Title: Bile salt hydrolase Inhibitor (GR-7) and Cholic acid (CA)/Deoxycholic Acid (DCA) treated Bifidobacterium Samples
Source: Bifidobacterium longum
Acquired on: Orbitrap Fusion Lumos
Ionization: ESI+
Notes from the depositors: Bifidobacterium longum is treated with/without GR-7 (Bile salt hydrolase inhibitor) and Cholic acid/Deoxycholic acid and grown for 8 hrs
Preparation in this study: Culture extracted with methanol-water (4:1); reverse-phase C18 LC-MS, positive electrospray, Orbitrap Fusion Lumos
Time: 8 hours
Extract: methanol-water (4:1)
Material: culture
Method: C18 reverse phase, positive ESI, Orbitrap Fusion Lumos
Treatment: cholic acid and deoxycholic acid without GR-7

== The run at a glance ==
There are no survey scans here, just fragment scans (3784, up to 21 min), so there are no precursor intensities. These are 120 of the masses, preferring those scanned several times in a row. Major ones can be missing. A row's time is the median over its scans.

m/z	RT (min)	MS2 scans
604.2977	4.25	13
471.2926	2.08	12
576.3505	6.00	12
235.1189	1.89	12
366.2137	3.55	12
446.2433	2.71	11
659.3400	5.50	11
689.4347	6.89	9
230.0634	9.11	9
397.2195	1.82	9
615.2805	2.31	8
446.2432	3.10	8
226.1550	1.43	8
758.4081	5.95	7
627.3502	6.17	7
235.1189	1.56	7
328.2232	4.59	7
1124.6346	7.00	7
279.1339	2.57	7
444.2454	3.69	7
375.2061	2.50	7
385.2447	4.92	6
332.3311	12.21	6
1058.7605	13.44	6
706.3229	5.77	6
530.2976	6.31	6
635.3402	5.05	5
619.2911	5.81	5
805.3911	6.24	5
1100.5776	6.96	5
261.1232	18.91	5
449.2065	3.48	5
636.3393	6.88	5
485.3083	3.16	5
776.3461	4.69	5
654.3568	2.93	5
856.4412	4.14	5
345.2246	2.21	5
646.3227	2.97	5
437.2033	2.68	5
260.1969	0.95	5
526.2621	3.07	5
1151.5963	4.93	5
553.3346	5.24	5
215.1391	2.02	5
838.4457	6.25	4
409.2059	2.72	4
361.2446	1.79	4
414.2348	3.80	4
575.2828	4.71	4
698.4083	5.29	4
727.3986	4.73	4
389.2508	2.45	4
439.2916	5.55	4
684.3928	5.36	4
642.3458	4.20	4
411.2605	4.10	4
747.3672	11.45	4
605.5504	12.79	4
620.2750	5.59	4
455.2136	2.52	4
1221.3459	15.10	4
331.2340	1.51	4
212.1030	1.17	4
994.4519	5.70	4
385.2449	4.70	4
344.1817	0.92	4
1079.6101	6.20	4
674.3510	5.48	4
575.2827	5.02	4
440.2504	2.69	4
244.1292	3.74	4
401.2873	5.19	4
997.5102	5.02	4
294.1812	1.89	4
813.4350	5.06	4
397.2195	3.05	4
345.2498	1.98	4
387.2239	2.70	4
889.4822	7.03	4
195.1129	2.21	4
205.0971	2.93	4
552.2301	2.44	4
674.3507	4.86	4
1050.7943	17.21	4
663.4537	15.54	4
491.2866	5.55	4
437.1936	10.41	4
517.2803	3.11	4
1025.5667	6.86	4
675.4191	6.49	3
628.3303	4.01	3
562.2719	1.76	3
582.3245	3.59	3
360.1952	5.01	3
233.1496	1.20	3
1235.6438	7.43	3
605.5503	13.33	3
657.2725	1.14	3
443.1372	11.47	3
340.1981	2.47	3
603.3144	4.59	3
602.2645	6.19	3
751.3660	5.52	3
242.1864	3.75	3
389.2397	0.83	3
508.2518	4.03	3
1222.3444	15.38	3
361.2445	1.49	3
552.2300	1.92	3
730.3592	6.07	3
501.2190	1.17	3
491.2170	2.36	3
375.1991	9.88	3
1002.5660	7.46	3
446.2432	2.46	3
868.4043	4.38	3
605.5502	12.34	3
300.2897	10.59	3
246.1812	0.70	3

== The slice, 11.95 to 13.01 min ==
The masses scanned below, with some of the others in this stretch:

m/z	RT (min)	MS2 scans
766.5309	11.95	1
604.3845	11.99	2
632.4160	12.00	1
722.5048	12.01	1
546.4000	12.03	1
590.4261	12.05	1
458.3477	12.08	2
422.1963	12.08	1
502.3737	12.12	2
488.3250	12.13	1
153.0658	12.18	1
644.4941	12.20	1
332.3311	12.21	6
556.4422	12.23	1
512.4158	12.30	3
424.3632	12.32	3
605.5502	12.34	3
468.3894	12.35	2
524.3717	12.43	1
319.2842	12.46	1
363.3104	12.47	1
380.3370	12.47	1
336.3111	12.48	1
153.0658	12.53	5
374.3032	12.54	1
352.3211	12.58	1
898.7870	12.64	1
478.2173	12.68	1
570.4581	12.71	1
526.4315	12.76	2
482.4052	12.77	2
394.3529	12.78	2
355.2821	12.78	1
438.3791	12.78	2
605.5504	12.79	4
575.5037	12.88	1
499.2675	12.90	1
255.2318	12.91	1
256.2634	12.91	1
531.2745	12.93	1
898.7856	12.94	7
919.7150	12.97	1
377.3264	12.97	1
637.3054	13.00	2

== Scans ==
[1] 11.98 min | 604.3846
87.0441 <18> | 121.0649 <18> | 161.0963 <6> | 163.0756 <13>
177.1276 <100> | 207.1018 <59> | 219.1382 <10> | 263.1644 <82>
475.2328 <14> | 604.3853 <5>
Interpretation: [M+NH4]+ of C34H50O8: Cc1cc(CCC(=O)OCCOCCOCCOC(=O)CCc2cc(C)c(O)c(C(C)(C)C)c2)cc(C(C)(C)C)c1O, or an isomer much like it. Confidence 0.93. Likely class: Benzene and substituted derivatives.
Possible structures for C34H50O8 [M+NH4]+ (probability): Cc1cc(CCC(=O)OCCOCCOCCOC(=O)CCc2cc(C)c(O)c(C(C)(C)C)c2)cc(C(C)(C)C)c1O (45%); other (55%)
Peak formulas, by exact mass: 87.0441 = C4H7O2+; 121.0649 = C8H9O+; 161.0963 = C11H13O+; 163.0756 = C10H11O2+; 177.1276 = C12H17O+; 207.1018 = C12H15O3+; 219.1382 = C14H19O2+; 263.1644 = C16H23O3+; 475.2328 = C26H35O8+; 604.3853 = C34H54NO8+ (precursor)

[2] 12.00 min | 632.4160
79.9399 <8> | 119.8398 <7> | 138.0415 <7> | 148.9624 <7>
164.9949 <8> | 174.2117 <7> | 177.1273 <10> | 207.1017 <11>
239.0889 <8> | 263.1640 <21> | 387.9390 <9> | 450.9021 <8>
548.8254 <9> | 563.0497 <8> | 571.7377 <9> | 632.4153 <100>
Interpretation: Ion formula probably C36H58NO8+. This scan alone may not settle the call.

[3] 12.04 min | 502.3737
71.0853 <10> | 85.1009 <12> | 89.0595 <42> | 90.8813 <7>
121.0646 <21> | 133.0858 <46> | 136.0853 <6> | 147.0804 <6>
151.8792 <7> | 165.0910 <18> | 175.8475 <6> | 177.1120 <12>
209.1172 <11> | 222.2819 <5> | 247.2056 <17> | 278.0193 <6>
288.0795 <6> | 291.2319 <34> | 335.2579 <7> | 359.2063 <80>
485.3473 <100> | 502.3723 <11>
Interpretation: Likely formula C27H48O7 ([M+NH4]+, ion C27H52NO7+). Confidence 0.96. Likely class: Benzene and substituted derivatives.
Possible structures for C27H48O7 [M+NH4]+ (probability): CCCCCCC(C)(C)c1ccc(OCCOCCOCCOCCOCCOCCO)cc1 (21%); CCCCCCCCCc1ccc(OCCOCCOCCOCCOCCOCCO)cc1 (14%); other (65%)
Peak formulas, by exact mass: 71.0853 = C5H11+; 85.1009 = C6H13+; 121.0646 = C8H9O+; 147.0804 = C10H11O+; 165.0910 = C10H13O2+; 209.1172 = C12H17O3+; 247.2056 = C17H27O+; 359.2063 = C18H31O7+; 485.3473 = C27H49O7+ loss of NH3; 502.3723 = C27H52NO7+ (precursor)

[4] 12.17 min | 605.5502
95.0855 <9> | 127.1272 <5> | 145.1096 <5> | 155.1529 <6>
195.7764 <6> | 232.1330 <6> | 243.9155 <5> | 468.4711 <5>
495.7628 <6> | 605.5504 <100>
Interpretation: Ion formula probably C39H73O4+.

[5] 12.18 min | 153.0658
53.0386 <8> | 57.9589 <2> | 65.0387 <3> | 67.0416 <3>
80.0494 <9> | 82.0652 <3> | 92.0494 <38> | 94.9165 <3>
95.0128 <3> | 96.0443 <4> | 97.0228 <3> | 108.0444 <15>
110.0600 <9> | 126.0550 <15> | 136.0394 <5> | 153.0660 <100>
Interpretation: C7H8N2O2, [M+H]+: Cn1ccc(=O)c(C(=N)O)c1 or an isomer (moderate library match). Compound class: Pyridines and derivatives.
Peak formulas, by exact mass: 53.0386 = C4H5+; 80.0494 = C5H6N+ loss of C2H3NO2; 92.0494 = C6H6N+ loss of CH3NO2; 95.0128 = C5H3O2+ loss of C2H6N2; 108.0444 = C6H6NO+ loss of CH3NO; 136.0394 = C7H6NO2+ loss of NH3; 153.0660 = C7H9N2O2+ (precursor)

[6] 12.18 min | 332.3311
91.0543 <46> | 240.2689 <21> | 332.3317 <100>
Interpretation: Ion formula C23H42N+; adduct and structure open. Confidence 1.00. Likely class: Benzene and substituted derivatives.
Peak formulas, by exact mass: 91.0543 = C7H7+; 240.2689 = C16H34N+ loss of C7H8; 332.3317 = C23H42N+ (precursor)

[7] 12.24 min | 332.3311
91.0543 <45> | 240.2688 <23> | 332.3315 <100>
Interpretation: Ion formula C23H42N+; adduct and structure open. Confidence 1.00. Likely class: Benzene and substituted derivatives.
Peak formulas, by exact mass: 91.0543 = C7H7+; 240.2688 = C16H34N+ loss of C7H8; 332.3315 = C23H42N+ (precursor)

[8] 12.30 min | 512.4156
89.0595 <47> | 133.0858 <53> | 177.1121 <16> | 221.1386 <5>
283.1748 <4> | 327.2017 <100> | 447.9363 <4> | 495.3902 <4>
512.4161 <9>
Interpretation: Likely formula C26H54O8 ([M+NH4]+, ion C26H58NO8+). Confidence 0.95. Likely class: Organooxygen compounds.
Possible structures for C26H54O8 [M+NH4]+ (probability): Dodecylheptaglycol, CCCCCCCCCCCCOCCOCCOCCOCCOCCOCCOCCO (18%); CCCCCCCCCCC(C)OCCOCCOCCOCCOCCOCCOCCO (in silico) (7%); CCCCCCCC(CCCC)OCCOCCOCCOCCOCCOCCOCCO (6%); other (69%)
Peak formulas, by exact mass: 89.0595 = C4H9O2+; 133.0858 = C6H13O3+; 177.1121 = C8H17O4+; 221.1386 = C10H21O5+; 283.1748 = C12H27O7+; 327.2017 = C14H31O8+; 512.4161 = C26H58NO8+ (precursor)

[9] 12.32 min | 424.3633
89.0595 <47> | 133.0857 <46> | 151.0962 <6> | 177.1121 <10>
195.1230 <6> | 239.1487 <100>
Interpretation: Likely Laureth-5, CCCCCCCCCCCCOCCOCCOCCOCCOCCO or a close isomer (C22H46O6, [M+NH4]+). Confidence 0.76. Likely class: Organooxygen compounds.
Possible structures for C22H46O6 [M+NH4]+ (probability): Laureth-5, CCCCCCCCCCCCOCCOCCOCCOCCOCCO (48%); CCCCCCCCCCC(C)OCCOCCOCCOCCOCCO (17%); CCCCCCCCCC(CC)OCCOCCOCCOCCOCCO (9%); CCCCCCCC(CCCC)OCCOCCOCCOCCOCCO (4%); other (22%)
Peak formulas, by exact mass: 151.0962 = C6H15O4+; 195.1230 = C8H19O5+; 239.1487 = C10H23O6+

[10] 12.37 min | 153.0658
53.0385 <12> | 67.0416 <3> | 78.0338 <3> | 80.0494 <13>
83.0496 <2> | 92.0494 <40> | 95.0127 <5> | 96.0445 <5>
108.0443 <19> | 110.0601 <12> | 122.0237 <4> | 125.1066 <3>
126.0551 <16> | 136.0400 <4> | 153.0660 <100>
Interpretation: C7H8N2O2, [M+H]+: Cn1ccc(=O)c(C(=N)O)c1 or an isomer (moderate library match). The spectrum does not separate it from N1-Methyl-2-pyridone-5-carboxamide (Cn1cc(C(=N)O)ccc1=O). Class: Pyridines and derivatives.
Peak formulas, by exact mass: 53.0385 = C4H5+; 78.0338 = C5H4N+ loss of C2H5NO2; 80.0494 = C5H6N+ loss of C2H3NO2; 92.0494 = C6H6N+ loss of CH3NO2; 95.0127 = C5H3O2+ loss of C2H6N2; 108.0443 = C6H6NO+ loss of CH3NO; 136.0400 = C7H6NO2+ loss of NH3; 153.0660 = C7H9N2O2+ (precursor)

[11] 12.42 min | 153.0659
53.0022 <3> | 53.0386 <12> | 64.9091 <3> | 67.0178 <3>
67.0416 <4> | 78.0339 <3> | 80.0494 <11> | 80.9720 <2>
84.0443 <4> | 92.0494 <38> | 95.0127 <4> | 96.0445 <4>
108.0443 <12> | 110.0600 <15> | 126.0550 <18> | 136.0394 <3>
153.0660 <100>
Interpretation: [M+H]+ of C7H8N2O2; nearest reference Cn1ccc(=O)c(C(=N)O)c1, or a close isomer. Belongs to Pyridines and derivatives.
Peak formulas, by exact mass: 53.0022 = C3HO+; 53.0386 = C4H5+; 67.0178 = C4H3O+ loss of C3H6N2O; 78.0339 = C5H4N+ loss of C2H5NO2; 80.0494 = C5H6N+ loss of C2H3NO2; 84.0443 = C4H6NO+ loss of C3H3NO; 92.0494 = C6H6N+ loss of CH3NO2; 95.0127 = C5H3O2+ loss of C2H6N2; 108.0443 = C6H6NO+ loss of CH3NO; 136.0394 = C7H6NO2+ loss of NH3; 153.0660 = C7H9N2O2+ (precursor)

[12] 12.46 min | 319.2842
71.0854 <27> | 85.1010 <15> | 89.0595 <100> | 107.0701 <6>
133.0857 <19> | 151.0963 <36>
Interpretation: [M+H]+ of Triethylene Glycol Monododecyl Ether (C18H38O4); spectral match. CCCCCCCCCCCCOCCOCCOCCO Chain, branch and double-bond positions are not determined.
Peak formulas, by exact mass: 71.0854 = C5H11+; 85.1010 = C6H13+; 107.0701 = C4H11O3+; 151.0963 = C6H15O4+

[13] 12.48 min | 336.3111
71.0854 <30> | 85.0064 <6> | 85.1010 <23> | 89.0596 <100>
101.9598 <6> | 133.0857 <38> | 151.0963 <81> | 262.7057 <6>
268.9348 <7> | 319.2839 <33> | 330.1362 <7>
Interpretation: Appears at about the same time as scan 12, and together they fit one molecule, C18H38O4, as [M+H]+ there and [M+NH4]+ here. Likely Triethylene Glycol Monododecyl Ether, CCCCCCCCCCCCOCCOCCOCCO or a close isomer (C18H38O4, [M+NH4]+). Confidence 0.70. Likely class: Organooxygen compounds.
Peak formulas, by exact mass: 71.0854 = C5H11+; 85.1010 = C6H13+; 151.0963 = C6H15O4+; 319.2839 = C18H39O4+ loss of NH3

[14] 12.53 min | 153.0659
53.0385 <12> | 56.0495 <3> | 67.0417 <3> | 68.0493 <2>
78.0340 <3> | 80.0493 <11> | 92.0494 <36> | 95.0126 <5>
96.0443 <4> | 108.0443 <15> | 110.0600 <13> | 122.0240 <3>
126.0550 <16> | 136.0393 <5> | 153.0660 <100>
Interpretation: [M+H]+ of C7H8N2O2; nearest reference Cn1ccc(=O)c(C(=N)O)c1, or a close isomer. Ambiguous: N1-Methyl-2-pyridone-5-carboxamide (Cn1cc(C(=N)O)ccc1=O) fits too. Belongs to Organoheterocyclic compounds > Pyridines and derivatives.
Peak formulas, by exact mass: 53.0385 = C4H5+; 68.0493 = C4H6N+ loss of C3H3NO2; 78.0340 = C5H4N+ loss of C2H5NO2; 80.0493 = C5H6N+ loss of C2H3NO2; 92.0494 = C6H6N+ loss of CH3NO2; 95.0126 = C5H3O2+ loss of C2H6N2; 108.0443 = C6H6NO+ loss of CH3NO; 136.0393 = C7H6NO2+ loss of NH3; 153.0660 = C7H9N2O2+ (precursor)

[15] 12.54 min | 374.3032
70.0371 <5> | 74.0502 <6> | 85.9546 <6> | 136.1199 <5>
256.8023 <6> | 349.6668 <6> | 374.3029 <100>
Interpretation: Ion formula C22H41NNaO2+; adduct and structure open. Another ion of the same compound would help confirm this.

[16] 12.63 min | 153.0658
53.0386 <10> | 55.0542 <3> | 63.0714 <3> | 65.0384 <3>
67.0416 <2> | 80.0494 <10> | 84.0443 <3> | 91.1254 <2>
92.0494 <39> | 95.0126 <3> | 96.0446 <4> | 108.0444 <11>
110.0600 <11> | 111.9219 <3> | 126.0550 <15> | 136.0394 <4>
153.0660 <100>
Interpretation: Level 3: C7H8N2O2 | [M+H]+ | Cn1ccc(=O)c(C(=N)O)c1 or isomer. Class: Pyridines and derivatives.
Peak formulas, by exact mass: 53.0386 = C4H5+; 80.0494 = C5H6N+ loss of C2H3NO2; 84.0443 = C4H6NO+ loss of C3H3NO; 92.0494 = C6H6N+ loss of CH3NO2; 95.0126 = C5H3O2+ loss of C2H6N2; 108.0444 = C6H6NO+ loss of CH3NO; 136.0394 = C7H6NO2+ loss of NH3; 153.0660 = C7H9N2O2+ (precursor)

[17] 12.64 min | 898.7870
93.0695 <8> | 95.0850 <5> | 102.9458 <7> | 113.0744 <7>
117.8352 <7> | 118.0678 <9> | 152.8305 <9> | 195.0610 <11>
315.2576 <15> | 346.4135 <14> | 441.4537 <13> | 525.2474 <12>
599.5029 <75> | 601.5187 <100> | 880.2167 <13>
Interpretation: Level 3: TG 54:5 | C57H100O6 | [M+NH4]+.
Peak formulas, by exact mass: 93.0695 = C7H9+; 95.0850 = C7H11+; 599.5029 = C39H67O4+; 601.5187 = C39H69O4+

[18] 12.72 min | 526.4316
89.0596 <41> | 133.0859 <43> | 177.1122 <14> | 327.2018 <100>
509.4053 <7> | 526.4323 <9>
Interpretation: Likely formula C27H56O8 ([M+NH4]+, ion C27H60NO8+). Confidence 0.91. Likely class: Organooxygen compounds.
Peak formulas, by exact mass: 327.2018 = C14H31O8+; 509.4053 = C27H57O8+ loss of NH3; 526.4323 = C27H60NO8+ (precursor)

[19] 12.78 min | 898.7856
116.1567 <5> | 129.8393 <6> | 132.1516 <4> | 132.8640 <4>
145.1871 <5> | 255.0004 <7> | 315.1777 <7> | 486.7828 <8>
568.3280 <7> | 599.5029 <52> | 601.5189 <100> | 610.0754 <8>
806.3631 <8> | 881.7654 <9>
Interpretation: Lipid: TG 54:5 (C57H100O6, [M+NH4]+). Only the total of carbons and double bonds is known.
Peak formulas, by exact mass: 599.5029 = C39H67O4+; 601.5189 = C39H69O4+

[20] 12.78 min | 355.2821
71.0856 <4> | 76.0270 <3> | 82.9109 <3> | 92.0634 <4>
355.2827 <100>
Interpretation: Ion formula C19H40NaO4+; adduct and structure open. Another ion of the same compound would help confirm this.

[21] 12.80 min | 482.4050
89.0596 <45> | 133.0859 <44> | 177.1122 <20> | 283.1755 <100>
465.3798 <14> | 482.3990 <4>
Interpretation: Likely formula C25H52O7 ([M+NH4]+, ion C25H56NO7+). Confidence 0.92. Likely class: Organooxygen compounds.
Possible structures for C25H52O7 [M+NH4]+ (probability): CCCCCCCCCCCCCOCCOCCOCCOCCOCCOCCO (28%); CCCCCCCCCCCC(C)OCCOCCOCCOCCOCCOCCO (in silico) (6%); other (66%)
Peak formulas, by exact mass: 283.1755 = C12H27O7+; 482.3990 = C25H56NO7+ (precursor)

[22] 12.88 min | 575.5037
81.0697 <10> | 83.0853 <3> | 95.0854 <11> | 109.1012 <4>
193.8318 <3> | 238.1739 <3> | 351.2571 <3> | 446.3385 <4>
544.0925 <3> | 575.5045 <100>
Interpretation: Ion formula probably C37H67O4+.
Peak formulas, by exact mass: 81.0697 = C6H9+; 83.0853 = C6H11+; 95.0854 = C7H11+; 109.1012 = C8H13+; 575.5045 = C37H67O4+ (precursor)

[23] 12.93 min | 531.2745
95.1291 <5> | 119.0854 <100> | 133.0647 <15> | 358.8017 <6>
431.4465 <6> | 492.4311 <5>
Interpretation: Small ions: 119.0854 C9H11+. Tentative formulas, best first: C33H39O6+, score 0.35.

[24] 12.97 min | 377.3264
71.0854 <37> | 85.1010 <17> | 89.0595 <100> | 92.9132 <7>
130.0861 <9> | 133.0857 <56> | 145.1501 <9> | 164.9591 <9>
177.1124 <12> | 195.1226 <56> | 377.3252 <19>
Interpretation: Tentatively 2-[2-[2-(2-tridecoxyethoxy)ethoxy]ethoxy]ethanol, CCCCCCCCCCCCCOCCOCCOCCOCCO or a related isomer (C21H44O5, [M+H]+). Confidence 0.56. Likely class: Organooxygen compounds.
Peak formulas, by exact mass: 71.0854 = C5H11+; 85.1010 = C6H13+; 195.1226 = C8H19O5+; 377.3252 = C21H45O5+ (precursor)

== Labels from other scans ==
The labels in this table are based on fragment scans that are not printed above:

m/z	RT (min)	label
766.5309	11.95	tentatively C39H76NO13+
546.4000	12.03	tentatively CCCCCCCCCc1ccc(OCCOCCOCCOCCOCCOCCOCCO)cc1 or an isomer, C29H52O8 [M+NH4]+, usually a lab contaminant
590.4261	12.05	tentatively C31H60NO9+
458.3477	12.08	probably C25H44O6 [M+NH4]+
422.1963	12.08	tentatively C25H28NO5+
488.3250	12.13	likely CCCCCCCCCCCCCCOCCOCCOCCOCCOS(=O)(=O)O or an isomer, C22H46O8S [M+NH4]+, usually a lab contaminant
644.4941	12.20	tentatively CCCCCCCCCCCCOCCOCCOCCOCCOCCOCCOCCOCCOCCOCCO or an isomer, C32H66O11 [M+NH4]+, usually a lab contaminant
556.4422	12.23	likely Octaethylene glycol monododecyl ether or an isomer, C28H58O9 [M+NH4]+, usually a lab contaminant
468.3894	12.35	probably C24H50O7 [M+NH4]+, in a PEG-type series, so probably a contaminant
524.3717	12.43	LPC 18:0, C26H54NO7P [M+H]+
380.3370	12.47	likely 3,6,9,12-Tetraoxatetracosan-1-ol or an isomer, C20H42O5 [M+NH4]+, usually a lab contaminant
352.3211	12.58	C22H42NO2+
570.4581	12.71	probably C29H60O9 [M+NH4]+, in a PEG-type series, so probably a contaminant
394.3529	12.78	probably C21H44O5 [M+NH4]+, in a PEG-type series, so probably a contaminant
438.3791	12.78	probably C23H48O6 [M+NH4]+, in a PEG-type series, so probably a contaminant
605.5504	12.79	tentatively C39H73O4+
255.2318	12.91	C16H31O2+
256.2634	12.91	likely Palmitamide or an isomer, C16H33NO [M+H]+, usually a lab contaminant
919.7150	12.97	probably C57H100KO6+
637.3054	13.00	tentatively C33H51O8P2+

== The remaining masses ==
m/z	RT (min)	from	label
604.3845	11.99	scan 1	Cc1cc(CCC(=O)OCCOCCOCCOC(=O)CCc2cc(C)c(O)c(C(C)(C)C)c2)cc(C(C)(C)C)c1O or an isomer, C34H50O8 [M+NH4]+, usually a lab contaminant
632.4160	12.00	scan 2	tentatively C36H58NO8+
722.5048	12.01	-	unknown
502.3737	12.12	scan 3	probably C27H48O7 [M+NH4]+
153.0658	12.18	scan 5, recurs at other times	tentatively Cn1ccc(=O)c(C(=N)O)c1 or an isomer, C7H8N2O2 [M+H]+ (perhaps background, or a peak's tail)
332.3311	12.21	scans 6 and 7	C23H42N+
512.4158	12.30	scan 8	probably C26H54O8 [M+NH4]+, in a PEG-type series, so probably a contaminant
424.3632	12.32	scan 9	likely Laureth-5 or an isomer, C22H46O6 [M+NH4]+, usually a lab contaminant
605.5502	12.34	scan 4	tentatively C39H73O4+
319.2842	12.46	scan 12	putatively Triethylene Glycol Monododecyl Ether or an isomer, C18H38O4 [M+H]+, usually a lab contaminant
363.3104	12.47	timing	probably [M+H]+ of the molecule that gives 380.3370 (likely 3,6,9,12-Tetraoxatetracosan-1-ol or an isomer), usually a lab contaminant
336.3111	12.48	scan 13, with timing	probably [M+NH4]+ of the molecule that gives 319.2842 (putatively Triethylene Glycol Monododecyl Ether or an isomer), usually a lab contaminant
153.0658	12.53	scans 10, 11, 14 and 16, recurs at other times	tentatively Cn1ccc(=O)c(C(=N)O)c1 or an isomer, C7H8N2O2 [M+H]+ (perhaps background, or a peak's tail)
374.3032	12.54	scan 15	probably C22H41NNaO2+
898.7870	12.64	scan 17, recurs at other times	TG 54:5, C57H100O6 [M+NH4]+ (perhaps background, or a peak's tail)
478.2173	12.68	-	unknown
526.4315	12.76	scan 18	probably C27H56O8 [M+NH4]+, in a PEG-type series, so probably a contaminant
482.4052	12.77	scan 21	probably C25H52O7 [M+NH4]+, in a PEG-type series, so probably a contaminant
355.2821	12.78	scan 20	probably C19H40NaO4+
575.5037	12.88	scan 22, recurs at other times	tentatively C37H67O4+ (perhaps background, or a peak's tail)
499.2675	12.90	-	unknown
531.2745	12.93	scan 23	unknown
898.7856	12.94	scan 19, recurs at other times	TG 54:5, C57H100O6 [M+NH4]+ (perhaps background, or a peak's tail)
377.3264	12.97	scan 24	tentatively 2-[2-[2-(2-tridecoxyethoxy)ethoxy]ethoxy]ethanol or an isomer, C21H44O5 [M+H]+, usually a lab contaminant

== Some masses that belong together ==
- At 12.46 min, 2 masses probably come from one molecule, putatively Triethylene Glycol Monododecyl Ether or an isomer (C18H38O4), usually a lab contaminant: 319.2842 [M+H]+ and 336.3111 [M+NH4]+.
- At 12.47 min, 2 masses probably come from one molecule, likely 3,6,9,12-Tetraoxatetracosan-1-ol or an isomer (C20H42O5), usually a lab contaminant: 380.3370 [M+NH4]+ and 363.3104 [M+H]+.